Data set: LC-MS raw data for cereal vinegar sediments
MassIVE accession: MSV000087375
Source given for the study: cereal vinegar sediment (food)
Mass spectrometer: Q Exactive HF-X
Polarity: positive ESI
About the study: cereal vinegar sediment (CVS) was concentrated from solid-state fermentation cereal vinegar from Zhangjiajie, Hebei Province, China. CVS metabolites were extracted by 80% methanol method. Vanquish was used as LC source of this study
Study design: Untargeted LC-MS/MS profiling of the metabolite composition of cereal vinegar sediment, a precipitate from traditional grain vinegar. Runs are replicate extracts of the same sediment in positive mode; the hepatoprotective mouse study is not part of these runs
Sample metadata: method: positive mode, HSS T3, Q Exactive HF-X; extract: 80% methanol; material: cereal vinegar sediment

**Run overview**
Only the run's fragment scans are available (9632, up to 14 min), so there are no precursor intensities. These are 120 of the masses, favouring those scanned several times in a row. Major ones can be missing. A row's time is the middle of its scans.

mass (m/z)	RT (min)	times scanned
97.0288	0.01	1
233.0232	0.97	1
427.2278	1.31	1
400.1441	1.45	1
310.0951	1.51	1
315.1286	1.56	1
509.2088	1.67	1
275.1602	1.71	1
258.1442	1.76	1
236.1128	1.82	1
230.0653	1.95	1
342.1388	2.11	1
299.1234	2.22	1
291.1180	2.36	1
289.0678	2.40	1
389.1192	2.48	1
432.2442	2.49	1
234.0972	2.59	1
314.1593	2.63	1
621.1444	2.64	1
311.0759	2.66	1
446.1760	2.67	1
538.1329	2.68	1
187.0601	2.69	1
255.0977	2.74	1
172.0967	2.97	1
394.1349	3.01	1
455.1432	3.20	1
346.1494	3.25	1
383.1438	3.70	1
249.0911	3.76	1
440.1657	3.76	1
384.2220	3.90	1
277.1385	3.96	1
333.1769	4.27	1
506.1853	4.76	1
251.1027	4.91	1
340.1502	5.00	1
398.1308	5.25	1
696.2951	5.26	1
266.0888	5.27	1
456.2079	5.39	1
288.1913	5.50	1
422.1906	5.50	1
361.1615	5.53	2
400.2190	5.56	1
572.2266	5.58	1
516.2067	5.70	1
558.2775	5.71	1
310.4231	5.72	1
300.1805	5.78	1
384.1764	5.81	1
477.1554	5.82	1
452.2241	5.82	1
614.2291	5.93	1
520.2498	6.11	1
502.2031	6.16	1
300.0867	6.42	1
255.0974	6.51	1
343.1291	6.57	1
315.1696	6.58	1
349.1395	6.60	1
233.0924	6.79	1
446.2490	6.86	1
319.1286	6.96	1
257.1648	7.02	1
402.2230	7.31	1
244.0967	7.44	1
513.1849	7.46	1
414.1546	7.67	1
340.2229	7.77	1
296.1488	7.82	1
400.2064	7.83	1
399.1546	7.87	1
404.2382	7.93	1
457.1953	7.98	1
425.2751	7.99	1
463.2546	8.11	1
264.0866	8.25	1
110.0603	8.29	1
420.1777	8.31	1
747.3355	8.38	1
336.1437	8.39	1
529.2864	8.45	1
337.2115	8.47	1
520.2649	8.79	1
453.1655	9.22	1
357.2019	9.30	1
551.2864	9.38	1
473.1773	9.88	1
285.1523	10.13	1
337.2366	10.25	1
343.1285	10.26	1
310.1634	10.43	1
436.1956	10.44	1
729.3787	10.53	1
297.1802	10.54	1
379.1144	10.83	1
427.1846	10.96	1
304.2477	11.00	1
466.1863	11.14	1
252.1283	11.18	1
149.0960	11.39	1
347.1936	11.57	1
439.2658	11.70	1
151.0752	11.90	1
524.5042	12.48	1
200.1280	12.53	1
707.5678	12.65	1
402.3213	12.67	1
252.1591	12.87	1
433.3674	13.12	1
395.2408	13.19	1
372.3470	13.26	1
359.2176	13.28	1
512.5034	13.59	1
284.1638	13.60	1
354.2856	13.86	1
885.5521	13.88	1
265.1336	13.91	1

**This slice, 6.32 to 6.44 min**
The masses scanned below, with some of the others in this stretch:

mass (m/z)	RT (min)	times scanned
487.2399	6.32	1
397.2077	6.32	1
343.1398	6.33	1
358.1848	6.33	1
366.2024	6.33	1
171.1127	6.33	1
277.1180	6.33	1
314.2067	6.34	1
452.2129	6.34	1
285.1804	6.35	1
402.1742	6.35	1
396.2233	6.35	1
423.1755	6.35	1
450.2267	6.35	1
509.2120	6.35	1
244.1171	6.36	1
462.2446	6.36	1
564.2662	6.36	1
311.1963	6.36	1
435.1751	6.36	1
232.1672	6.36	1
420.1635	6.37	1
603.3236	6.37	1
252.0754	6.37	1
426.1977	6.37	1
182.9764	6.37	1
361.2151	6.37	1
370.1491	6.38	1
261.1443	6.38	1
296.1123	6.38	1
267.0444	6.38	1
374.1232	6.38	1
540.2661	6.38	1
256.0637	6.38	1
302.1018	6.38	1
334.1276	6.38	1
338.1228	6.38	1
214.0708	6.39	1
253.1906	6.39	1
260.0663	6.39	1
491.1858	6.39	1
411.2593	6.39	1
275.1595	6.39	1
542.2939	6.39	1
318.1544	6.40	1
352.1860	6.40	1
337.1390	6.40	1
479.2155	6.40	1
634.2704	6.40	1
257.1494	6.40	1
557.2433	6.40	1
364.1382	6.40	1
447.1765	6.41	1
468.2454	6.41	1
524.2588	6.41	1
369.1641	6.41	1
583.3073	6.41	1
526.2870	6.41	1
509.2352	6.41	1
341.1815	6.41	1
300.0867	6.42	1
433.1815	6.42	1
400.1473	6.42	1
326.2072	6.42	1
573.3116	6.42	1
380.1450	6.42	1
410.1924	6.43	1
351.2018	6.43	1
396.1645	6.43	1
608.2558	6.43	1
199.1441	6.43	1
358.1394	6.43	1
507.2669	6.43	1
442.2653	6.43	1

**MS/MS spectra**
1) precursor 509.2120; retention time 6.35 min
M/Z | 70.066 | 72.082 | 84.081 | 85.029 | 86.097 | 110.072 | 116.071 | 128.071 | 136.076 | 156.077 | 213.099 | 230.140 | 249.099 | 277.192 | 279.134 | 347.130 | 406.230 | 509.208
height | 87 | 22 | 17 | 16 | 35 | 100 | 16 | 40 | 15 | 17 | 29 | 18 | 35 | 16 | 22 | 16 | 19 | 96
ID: Low-mass fragments fit 156.077 C6H10N3O2+, 136.076 C8H10NO+, 128.071 C6H10NO2+, 116.071 C5H10NO2+, 110.072 C5H8N3+, 86.097 C5H12N+, 85.029 C4H5O2+, 84.081 C5H10N+, 70.066 C4H8N+. Candidate ion formulas, none certain: C18H34N6O9P+ 0.11.

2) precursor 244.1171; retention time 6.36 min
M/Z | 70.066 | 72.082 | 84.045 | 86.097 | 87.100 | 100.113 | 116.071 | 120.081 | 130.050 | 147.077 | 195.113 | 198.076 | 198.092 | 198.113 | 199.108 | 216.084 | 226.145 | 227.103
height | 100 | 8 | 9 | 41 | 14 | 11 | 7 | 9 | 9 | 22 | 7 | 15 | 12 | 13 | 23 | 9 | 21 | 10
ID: Ion C11H18NO5+, likely [M+H]+ of C11H17NO5; structure open. A better scan would help confirm this. Confidence 0.74.
Fragment ions:
  70.066: C4H8N+
  72.082: C4H10N+
  84.045: C4H6NO+
  86.097: C5H12N+
  100.113: C6H14N+
  116.071: C5H10NO2+
  120.081: C8H10N+
  130.050: C5H8NO3+
  198.113: C10H16NO3+ loss of CH2O2

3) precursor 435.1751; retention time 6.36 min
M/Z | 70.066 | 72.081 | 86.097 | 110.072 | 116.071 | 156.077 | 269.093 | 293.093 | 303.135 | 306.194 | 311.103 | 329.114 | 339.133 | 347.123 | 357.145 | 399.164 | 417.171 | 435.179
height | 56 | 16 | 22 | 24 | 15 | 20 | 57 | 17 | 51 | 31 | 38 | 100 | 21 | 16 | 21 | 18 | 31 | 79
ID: Losses from the precursor: C5H8O4 to 303.135. Low-mass fragments fit 156.077 C6H10N3O2+, 116.071 C5H10NO2+, 110.072 C5H8N3+, 86.097 C5H12N+, 72.081 C4H10N+, 70.066 C4H8N+. Candidate ion formulas, none certain: C15H28N6O7P+ 0.11.

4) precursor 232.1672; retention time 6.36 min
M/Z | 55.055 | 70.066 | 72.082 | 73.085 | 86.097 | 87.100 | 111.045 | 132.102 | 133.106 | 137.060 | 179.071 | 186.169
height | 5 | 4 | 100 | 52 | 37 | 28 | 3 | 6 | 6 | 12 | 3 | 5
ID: Low-mass fragments fit 132.102 C6H14NO2+, 86.097 C5H12N+, 72.082 C4H10N+.

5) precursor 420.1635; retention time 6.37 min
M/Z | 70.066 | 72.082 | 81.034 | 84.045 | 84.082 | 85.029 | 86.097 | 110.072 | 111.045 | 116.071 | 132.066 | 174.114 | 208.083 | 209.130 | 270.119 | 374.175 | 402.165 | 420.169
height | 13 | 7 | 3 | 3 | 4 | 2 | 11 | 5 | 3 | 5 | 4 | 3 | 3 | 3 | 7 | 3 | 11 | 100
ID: Low-mass fragments fit 132.066 C5H10NO3+, 116.071 C5H10NO2+, 111.045 C6H7O2+, 110.072 C5H8N3+, 86.097 C5H12N+, 85.029 C4H5O2+, 84.082 C5H10N+, 84.045 C4H6NO+, 81.034 C5H5O+, 72.082 C4H10N+, 70.066 C4H8N+.

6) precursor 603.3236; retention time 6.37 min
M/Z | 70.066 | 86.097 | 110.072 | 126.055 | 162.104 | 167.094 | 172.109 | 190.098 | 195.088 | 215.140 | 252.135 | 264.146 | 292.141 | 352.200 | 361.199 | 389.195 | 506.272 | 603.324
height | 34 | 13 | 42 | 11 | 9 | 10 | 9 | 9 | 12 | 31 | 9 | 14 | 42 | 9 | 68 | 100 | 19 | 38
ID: Low-mass fragments fit 172.109 C7H14N3O2+, 167.094 C7H11N4O+, 162.104 C9H12N3+, 126.055 C6H8NO2+, 110.072 C5H8N3+, 86.097 C5H12N+, 70.066 C4H8N+.

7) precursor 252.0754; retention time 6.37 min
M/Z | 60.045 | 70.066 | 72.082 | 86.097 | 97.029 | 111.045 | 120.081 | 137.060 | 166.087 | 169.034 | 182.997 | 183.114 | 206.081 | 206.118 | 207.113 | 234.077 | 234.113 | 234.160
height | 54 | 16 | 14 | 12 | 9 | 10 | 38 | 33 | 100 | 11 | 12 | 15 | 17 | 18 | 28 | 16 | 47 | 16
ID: Low-mass fragments fit 120.081 C8H10N+, 111.045 C6H7O2+, 97.029 C5H5O2+, 86.097 C5H12N+, 72.082 C4H10N+, 70.066 C4H8N+, 60.045 C2H6NO+.

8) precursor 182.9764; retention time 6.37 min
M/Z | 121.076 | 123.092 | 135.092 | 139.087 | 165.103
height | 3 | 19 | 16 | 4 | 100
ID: Unknown.

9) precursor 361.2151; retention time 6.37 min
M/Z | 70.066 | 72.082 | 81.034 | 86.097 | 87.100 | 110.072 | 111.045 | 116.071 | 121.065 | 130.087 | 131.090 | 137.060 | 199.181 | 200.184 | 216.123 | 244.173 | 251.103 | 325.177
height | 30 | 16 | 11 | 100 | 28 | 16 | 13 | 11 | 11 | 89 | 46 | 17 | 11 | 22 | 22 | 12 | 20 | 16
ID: Low-mass fragments fit 130.087 C6H12NO2+, 121.065 C8H9O+, 116.071 C5H10NO2+, 111.045 C6H7O2+, 110.072 C5H8N3+, 86.097 C5H12N+, 81.034 C5H5O+, 72.082 C4H10N+, 70.066 C4H8N+.

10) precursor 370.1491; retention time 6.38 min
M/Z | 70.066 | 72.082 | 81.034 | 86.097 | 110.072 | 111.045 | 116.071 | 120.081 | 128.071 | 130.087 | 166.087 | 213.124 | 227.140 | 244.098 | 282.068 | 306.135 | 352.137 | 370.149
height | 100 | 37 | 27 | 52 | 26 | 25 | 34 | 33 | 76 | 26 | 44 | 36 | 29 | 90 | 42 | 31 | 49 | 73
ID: Ion C17H24NO8+, likely [M+H]+ of C17H23NO8; structure open. Confidence 0.86.
Fragment ions:
  70.066: C4H8N+
  72.082: C4H10N+
  81.034: C5H5O+
  86.097: C5H12N+
  111.045: C6H7O2+
  116.071: C5H10NO2+
  120.081: C8H10N+
  128.071: C6H10NO2+
  130.087: C6H12NO2+
  166.087: C9H12NO2+
  244.098: C14H14NO3+
  306.135: C16H20NO5+ loss of CH2O2 + H2O
  370.149: C17H24NO8+ precursor

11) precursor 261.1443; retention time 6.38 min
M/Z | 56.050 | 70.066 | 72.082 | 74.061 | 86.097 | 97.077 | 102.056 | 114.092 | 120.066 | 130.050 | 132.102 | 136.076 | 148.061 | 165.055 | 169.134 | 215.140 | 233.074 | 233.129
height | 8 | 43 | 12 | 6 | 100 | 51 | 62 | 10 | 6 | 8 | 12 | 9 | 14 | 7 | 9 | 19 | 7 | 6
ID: Ion C11H21N2O5+, likely [M+H]+ of C11H20N2O5; structure open. Confidence 0.99. Class: Carboxylic acids and derivatives.
Fragment ions:
  56.050: C3H6N+
  70.066: C4H8N+
  72.082: C4H10N+
  74.061: C3H8NO+
  86.097: C5H12N+
  97.077: C5H9N2+
  102.056: C4H8NO2+
  114.092: C6H12NO+
  120.066: C4H10NO3+
  130.050: C5H8NO3+
  132.102: C6H14NO2+
  136.076: C8H10NO+
  148.061: C5H10NO4+
  165.055: C9H9O3+
  169.134: C9H17N2O+ loss of C2H4O4
  215.140: C10H19N2O3+ loss of CH2O2

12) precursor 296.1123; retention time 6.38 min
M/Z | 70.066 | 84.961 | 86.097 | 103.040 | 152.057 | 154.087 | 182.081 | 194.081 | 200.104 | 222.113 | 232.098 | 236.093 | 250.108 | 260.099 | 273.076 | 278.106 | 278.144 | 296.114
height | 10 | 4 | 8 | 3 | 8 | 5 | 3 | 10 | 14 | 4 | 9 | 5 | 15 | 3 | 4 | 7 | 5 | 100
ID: Tentative composition C14H18NO6+. Confidence 0.82.
Fragment ions:
  70.066: C4H8N+
  86.097: C5H12N+
  103.040: C4H7O3+
  154.087: C8H12NO2+
  182.081: C9H12NO3+
  194.081: C10H12NO3+
  222.113: C12H16NO3+ loss of C2H2O3
  232.098: C13H14NO3+ loss of CH2O2 + H2O
  236.093: C12H14NO4+ loss of C2H4O2
  250.108: C13H16NO4+ loss of CH2O2
  296.114: C14H18NO6+ precursor
Candidates for C14H17NO6 [M+H]+, with the chance of each:
  O=C(O)CCC(C(=O)O)N1C(=O)C2C3CCC(C3)C2C1=O, p=0.13
  not listed, p=0.87

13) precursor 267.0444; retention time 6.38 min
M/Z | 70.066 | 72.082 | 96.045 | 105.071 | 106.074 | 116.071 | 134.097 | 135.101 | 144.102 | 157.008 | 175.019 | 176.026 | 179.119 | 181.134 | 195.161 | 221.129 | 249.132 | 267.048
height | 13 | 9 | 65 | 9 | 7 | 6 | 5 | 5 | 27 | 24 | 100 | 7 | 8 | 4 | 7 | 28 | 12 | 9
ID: Low-mass fragments fit 105.071 C8H9+, 96.045 C5H6NO+, 70.066 C4H8N+.

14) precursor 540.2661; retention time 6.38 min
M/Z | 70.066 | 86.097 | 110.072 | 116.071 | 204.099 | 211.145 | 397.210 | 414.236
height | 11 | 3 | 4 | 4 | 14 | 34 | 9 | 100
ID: Tentative composition C24H38N5O9+. This ion alone may not settle the call. Confidence 0.57.
Fragment ions:
  70.066: C4H8N+
  110.072: C5H8N3+
  116.071: C5H10NO2+
  204.099: C7H14N3O4+
  211.145: C11H19N2O2+
  397.210: C18H29N4O6+
  414.236: C18H32N5O6+

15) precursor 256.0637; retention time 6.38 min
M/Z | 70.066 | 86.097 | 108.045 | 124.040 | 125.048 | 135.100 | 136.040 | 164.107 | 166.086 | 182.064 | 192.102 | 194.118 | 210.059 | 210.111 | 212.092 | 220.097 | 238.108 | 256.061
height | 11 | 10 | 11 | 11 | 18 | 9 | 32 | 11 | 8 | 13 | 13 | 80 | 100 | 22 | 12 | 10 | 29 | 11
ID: Tentative composition C11H14NO4S+. This spectrum alone may not be enough to confirm it. Confidence 0.55.
Fragment ions:
  70.066: C4H8N+
  108.045: C6H6NO+
  124.040: C6H6NO2+
  125.048: C6H7NO2+•
  136.040: C7H6NO2+
  164.107: C10H14NO+ loss of CO3S
  166.086: C9H12NO2+ loss of C2H2O2S
  182.064: C9H12NOS+ loss of C2H2O3
  192.102: C11H14NO2+ loss of O2S
  210.059: C10H12NO2S+ loss of CH2O2
  212.092: C10H14NO4+ loss of CS

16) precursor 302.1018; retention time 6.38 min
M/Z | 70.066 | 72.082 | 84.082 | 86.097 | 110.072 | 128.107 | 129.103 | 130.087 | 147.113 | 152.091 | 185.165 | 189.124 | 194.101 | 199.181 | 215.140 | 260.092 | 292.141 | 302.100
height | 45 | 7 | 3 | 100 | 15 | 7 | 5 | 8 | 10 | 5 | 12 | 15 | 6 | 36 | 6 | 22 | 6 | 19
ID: Tentative composition C16H16NO5+. A better scan would help confirm this.

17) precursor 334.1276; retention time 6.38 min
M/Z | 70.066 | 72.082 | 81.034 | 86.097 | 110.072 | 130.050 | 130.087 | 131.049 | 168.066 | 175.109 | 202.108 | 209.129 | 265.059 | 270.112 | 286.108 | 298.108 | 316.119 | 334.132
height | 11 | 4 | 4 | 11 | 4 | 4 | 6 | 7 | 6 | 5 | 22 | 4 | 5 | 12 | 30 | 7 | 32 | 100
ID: Losses from the precursor: H2O to 316.119, 2 H2O to 298.108, CH2O2 + H2O to 270.112, C8H13NO5 to 131.049. Candidate ion formulas, none certain: C17H20NO6+ 0.90. If right, neutral C17H19NO6, [M+H]+. If C17H20NO6+: fragment formulas: 316.119 C17H18NO5+, 286.108 C16H16NO4+, 202.108 C9H16NO4+, 168.066 C8H10NO3+, 131.049 C9H7O+, 130.087 C6H12NO2+, 130.050 C5H8NO3+, 86.097 C5H12N+, 81.034 C5H5O+, 72.082 C4H10N+, 70.066 C4H8N+.

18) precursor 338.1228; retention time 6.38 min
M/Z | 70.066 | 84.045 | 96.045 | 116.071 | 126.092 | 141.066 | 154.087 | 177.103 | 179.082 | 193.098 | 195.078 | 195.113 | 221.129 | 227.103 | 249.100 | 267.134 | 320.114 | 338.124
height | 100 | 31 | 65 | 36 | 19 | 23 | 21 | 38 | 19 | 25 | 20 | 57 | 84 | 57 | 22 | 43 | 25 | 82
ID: Tentative composition C16H20NO7+.

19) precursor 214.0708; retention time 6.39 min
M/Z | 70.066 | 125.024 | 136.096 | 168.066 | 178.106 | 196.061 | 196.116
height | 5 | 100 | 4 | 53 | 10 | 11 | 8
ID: Ion C9H12NO5+, likely [M+H]+ of C9H11NO5; structure open. Confidence 0.99.
Fragment ions:
  70.066: C4H8N+
  125.024: C6H5O3+ loss of C3H7NO2
  168.066: C8H10NO3+ loss of CH2O2
  196.061: C9H10NO4+ loss of H2O
Candidates for C9H11NO5 [M+H]+, with the chance of each:
  CC(NC(=O)c1ccc(CO)o1)C(=O)O (in silico), p=0.11
  not listed, p=0.89

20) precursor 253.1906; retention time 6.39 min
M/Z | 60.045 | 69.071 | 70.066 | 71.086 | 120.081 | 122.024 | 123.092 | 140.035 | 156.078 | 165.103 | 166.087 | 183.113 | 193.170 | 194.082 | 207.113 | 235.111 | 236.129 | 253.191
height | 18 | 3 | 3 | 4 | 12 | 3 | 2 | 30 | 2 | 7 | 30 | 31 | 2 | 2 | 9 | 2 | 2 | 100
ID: Tentative composition C14H25N2O2+. Confidence 0.56.
Fragment ions:
  60.045: C2H6NO+
  69.071: C5H9+
  70.066: C4H8N+
  71.086: C5H11+
  120.081: C8H10N+
  122.024: C6H4NO2+
  123.092: C7H11N2+
  165.103: C9H13N2O+ loss of C5H12O
  166.087: C9H12NO2+ loss of C5H13N
  183.113: C9H15N2O2+ loss of C5H10
  193.170: C12H21N2+ loss of C2H4O2
  253.191: C14H25N2O2+ precursor

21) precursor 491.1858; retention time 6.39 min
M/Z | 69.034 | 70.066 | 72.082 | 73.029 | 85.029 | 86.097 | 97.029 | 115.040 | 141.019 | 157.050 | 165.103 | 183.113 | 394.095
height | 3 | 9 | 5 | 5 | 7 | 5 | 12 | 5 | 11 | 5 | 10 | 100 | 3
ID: Low-mass fragments fit 165.103 C9H13N2O+, 141.019 C6H5O4+, 115.040 C5H7O3+, 97.029 C5H5O2+, 86.097 C5H12N+, 85.029 C4H5O2+, 72.082 C4H10N+, 70.066 C4H8N+. Candidate ion formulas, none certain: C20H31N2O12+ 0.14.

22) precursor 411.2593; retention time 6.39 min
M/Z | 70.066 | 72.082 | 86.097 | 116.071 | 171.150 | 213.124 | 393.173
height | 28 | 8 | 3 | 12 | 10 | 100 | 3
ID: Likely CC(C)C(N)C(=O)NC(C(=O)N1CCCC1C(=O)N1CCCC1C(=O)O)C(C)C or a close isomer (C20H34N4O5, [M+H]+). Confidence 0.74.
Fragment ions:
  70.066: C4H8N+
  72.082: C4H10N+
  116.071: C5H10NO2+
  171.150: C9H19N2O+
  213.124: C10H17N2O3+

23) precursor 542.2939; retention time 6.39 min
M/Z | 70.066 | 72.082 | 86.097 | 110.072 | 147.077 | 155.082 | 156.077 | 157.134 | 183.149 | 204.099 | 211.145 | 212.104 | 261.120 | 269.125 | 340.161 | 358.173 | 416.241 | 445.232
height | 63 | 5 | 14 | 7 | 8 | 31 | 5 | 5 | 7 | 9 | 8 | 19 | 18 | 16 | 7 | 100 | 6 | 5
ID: Low-mass fragments fit 155.082 C7H11N2O2+, 147.077 C5H11N2O3+, 110.072 C5H8N3+, 86.097 C5H12N+, 72.082 C4H10N+, 70.066 C4H8N+.

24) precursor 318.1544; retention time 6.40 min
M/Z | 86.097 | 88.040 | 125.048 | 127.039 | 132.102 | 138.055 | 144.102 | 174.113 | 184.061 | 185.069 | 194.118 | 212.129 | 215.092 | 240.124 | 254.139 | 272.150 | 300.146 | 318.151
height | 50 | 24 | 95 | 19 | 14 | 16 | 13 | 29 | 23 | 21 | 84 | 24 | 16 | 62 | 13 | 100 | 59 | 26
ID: The ion is C14H24NO7+. Confidence 1.00.
Fragment ions:
  86.097: C5H12N+
  88.040: C3H6NO2+
  125.048: C6H7NO2+•
  127.039: C6H7O3+
  132.102: C6H14NO2+
  138.055: C7H8NO2+
  144.102: C7H14NO2+
  174.113: C8H16NO3+
  184.061: C8H10NO4+
  185.069: C8H11NO4+•
  194.118: C11H16NO2+
  212.129: C11H18NO3+
  215.092: C10H15O5+
  240.124: C12H18NO4+ loss of C2H6O3
  254.139: C13H20NO4+ loss of CH2O2 + H2O
  272.150: C13H22NO5+ loss of CH2O2
  300.146: C14H22NO6+ loss of H2O

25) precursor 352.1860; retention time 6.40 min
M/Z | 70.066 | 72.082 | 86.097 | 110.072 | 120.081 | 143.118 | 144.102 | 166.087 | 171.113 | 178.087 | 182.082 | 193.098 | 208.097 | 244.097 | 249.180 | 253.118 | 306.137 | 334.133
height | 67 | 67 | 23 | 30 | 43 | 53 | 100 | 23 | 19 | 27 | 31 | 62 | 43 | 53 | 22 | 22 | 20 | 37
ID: Tentative composition C17H26N3O5+. A better scan would help confirm this. Confidence 0.73.
Fragment ions:
  70.066: C4H8N+
  72.082: C4H10N+
  86.097: C5H12N+
  110.072: C5H8N3+
  120.081: C8H10N+
  143.118: C7H15N2O+
  144.102: C7H14NO2+
  166.087: C9H12NO2+
  171.113: C8H15N2O2+
  178.087: C10H12NO2+
  182.082: C9H12NO3+
  193.098: C10H13N2O2+
  208.097: C11H14NO3+
  244.097: C14H14NO3+

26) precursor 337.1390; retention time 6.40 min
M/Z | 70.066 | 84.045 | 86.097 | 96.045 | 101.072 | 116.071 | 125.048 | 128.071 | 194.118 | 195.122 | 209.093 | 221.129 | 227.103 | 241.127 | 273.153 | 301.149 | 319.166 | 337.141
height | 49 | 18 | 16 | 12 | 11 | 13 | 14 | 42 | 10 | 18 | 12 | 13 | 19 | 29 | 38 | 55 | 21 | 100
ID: The ion is C16H21N2O6+. A better scan would help confirm this. Confidence 0.92.
Fragment ions:
  70.066: C4H8N+
  84.045: C4H6NO+
  86.097: C5H12N+
  96.045: C5H6NO+
  101.072: C4H9N2O+
  116.071: C5H10NO2+
  125.048: C6H7NO2+•
  128.071: C6H10NO2+
  194.118: C11H16NO2+
  209.093: C10H13N2O3+
  221.129: C12H17N2O2+
  227.103: C10H15N2O4+
  337.141: C16H21N2O6+ precursor

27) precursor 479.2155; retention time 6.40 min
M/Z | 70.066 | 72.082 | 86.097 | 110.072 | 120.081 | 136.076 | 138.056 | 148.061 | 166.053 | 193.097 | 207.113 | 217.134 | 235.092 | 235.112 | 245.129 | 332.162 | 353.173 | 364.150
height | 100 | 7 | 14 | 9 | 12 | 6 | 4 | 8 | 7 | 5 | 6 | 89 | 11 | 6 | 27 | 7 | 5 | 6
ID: Low-mass fragments fit 148.061 C5H10NO4+, 136.076 C8H10NO+, 120.081 C8H10N+, 110.072 C5H8N3+, 86.097 C5H12N+, 70.066 C4H8N+.

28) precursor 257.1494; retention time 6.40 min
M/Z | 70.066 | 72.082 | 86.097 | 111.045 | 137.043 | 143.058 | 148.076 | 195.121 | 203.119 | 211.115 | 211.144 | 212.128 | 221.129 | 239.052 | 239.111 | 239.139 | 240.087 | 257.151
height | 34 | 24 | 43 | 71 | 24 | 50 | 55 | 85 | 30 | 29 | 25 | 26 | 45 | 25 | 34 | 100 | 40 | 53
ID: Ion C12H21N2O4+, likely [M+H]+ of C12H20N2O4; structure open. Confidence 0.84.
Fragment ions:
  70.066: C4H8N+
  72.082: C4H10N+
  86.097: C5H12N+
  111.045: C6H7O2+
  148.076: C9H10NO+
  203.119: C12H15N2O+ loss of 3 H2O
  212.128: C11H18NO3+ loss of CH3NO
  221.129: C12H17N2O2+ loss of 2 H2O
  239.139: C12H19N2O3+ loss of H2O
  257.151: C12H21N2O4+ precursor
Candidates for C12H20N2O4 [M+H]+, with the chance of each:
  NCCCCC(NCc1ccc(CO)o1)C(=O)O, p=0.18
  not listed, p=0.82

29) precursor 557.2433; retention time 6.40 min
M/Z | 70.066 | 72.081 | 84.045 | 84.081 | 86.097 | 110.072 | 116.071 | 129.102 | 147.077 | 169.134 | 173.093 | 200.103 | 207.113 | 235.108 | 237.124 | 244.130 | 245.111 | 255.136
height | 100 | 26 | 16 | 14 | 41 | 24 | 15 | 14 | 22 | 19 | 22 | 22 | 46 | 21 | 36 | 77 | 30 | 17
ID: Low-mass fragments fit 173.093 C7H13N2O3+, 169.134 C9H17N2O+, 147.077 C5H11N2O3+, 129.102 C6H13N2O+, 116.071 C5H10NO2+, 110.072 C5H8N3+, 86.097 C5H12N+, 84.081 C5H10N+, 84.045 C4H6NO+, 72.081 C4H10N+, 70.066 C4H8N+.

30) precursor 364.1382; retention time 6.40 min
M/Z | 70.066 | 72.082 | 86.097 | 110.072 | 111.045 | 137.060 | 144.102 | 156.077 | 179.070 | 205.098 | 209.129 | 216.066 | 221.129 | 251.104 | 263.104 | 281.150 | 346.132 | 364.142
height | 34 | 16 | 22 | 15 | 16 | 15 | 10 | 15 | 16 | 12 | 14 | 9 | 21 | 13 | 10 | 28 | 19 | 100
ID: Low-mass fragments fit 156.077 C6H10N3O2+, 144.102 C7H14NO2+, 111.045 C6H7O2+, 110.072 C5H8N3+, 86.097 C5H12N+, 72.082 C4H10N+, 70.066 C4H8N+.

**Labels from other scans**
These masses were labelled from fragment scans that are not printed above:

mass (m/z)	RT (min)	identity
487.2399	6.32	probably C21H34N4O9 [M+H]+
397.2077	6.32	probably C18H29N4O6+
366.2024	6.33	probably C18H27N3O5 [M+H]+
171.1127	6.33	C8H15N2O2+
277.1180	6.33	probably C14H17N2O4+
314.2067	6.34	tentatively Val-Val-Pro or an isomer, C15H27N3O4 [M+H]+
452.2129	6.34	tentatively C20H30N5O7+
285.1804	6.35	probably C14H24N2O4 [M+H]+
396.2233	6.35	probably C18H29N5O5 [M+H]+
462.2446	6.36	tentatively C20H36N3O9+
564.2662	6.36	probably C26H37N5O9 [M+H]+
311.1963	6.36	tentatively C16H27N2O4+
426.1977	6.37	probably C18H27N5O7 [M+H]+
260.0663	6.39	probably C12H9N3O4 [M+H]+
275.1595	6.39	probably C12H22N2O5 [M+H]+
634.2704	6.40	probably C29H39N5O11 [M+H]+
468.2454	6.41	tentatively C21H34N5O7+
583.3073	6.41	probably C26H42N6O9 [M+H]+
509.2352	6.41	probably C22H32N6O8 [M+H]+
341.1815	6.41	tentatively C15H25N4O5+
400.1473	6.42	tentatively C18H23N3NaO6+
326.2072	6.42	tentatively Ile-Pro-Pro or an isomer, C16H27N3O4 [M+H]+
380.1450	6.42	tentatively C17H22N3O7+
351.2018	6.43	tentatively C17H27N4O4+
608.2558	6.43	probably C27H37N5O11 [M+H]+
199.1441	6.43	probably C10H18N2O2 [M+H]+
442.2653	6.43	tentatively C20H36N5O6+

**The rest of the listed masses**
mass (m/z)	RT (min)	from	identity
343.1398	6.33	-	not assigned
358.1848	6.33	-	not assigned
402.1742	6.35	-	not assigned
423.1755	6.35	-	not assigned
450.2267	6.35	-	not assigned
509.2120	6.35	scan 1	not assigned
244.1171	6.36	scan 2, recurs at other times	probably C11H17NO5 [M+H]+ (perhaps background, or a peak's tail)
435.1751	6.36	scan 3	not assigned
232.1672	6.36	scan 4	not assigned
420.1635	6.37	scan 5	not assigned
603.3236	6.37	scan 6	not assigned
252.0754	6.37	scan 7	not assigned
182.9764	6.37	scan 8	not assigned
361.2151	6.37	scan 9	not assigned
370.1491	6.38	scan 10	probably C17H23NO8 [M+H]+
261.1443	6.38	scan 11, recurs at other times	probably C11H20N2O5 [M+H]+ (perhaps background, or a peak's tail)
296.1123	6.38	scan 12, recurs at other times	tentatively C14H18NO6+ (perhaps background, or a peak's tail)
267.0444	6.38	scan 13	not assigned
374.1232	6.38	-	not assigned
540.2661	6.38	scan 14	tentatively C24H38N5O9+
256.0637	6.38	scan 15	tentatively C11H14NO4S+
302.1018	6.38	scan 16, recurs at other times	tentatively C16H16NO5+ (perhaps background, or a peak's tail)
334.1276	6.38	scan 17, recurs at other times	not assigned (perhaps background, or a peak's tail)
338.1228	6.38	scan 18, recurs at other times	tentatively C16H20NO7+ (perhaps background, or a peak's tail)
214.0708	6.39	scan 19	probably C9H11NO5 [M+H]+
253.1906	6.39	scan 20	tentatively C14H25N2O2+
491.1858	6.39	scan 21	not assigned
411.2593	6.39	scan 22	likely CC(C)C(N)C(=O)NC(C(=O)N1CCCC1C(=O)N1CCCC1C(=O)O)C(C)C or an isomer, C20H34N4O5 [M+H]+
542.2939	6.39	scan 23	not assigned
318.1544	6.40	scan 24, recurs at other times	C14H24NO7+ (perhaps background, or a peak's tail)
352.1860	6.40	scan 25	tentatively C17H26N3O5+
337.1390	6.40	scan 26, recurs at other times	probably C16H21N2O6+ (perhaps background, or a peak's tail)
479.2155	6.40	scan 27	not assigned
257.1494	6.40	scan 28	probably C12H20N2O4 [M+H]+
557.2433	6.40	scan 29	not assigned
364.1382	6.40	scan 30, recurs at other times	not assigned (perhaps background, or a peak's tail)
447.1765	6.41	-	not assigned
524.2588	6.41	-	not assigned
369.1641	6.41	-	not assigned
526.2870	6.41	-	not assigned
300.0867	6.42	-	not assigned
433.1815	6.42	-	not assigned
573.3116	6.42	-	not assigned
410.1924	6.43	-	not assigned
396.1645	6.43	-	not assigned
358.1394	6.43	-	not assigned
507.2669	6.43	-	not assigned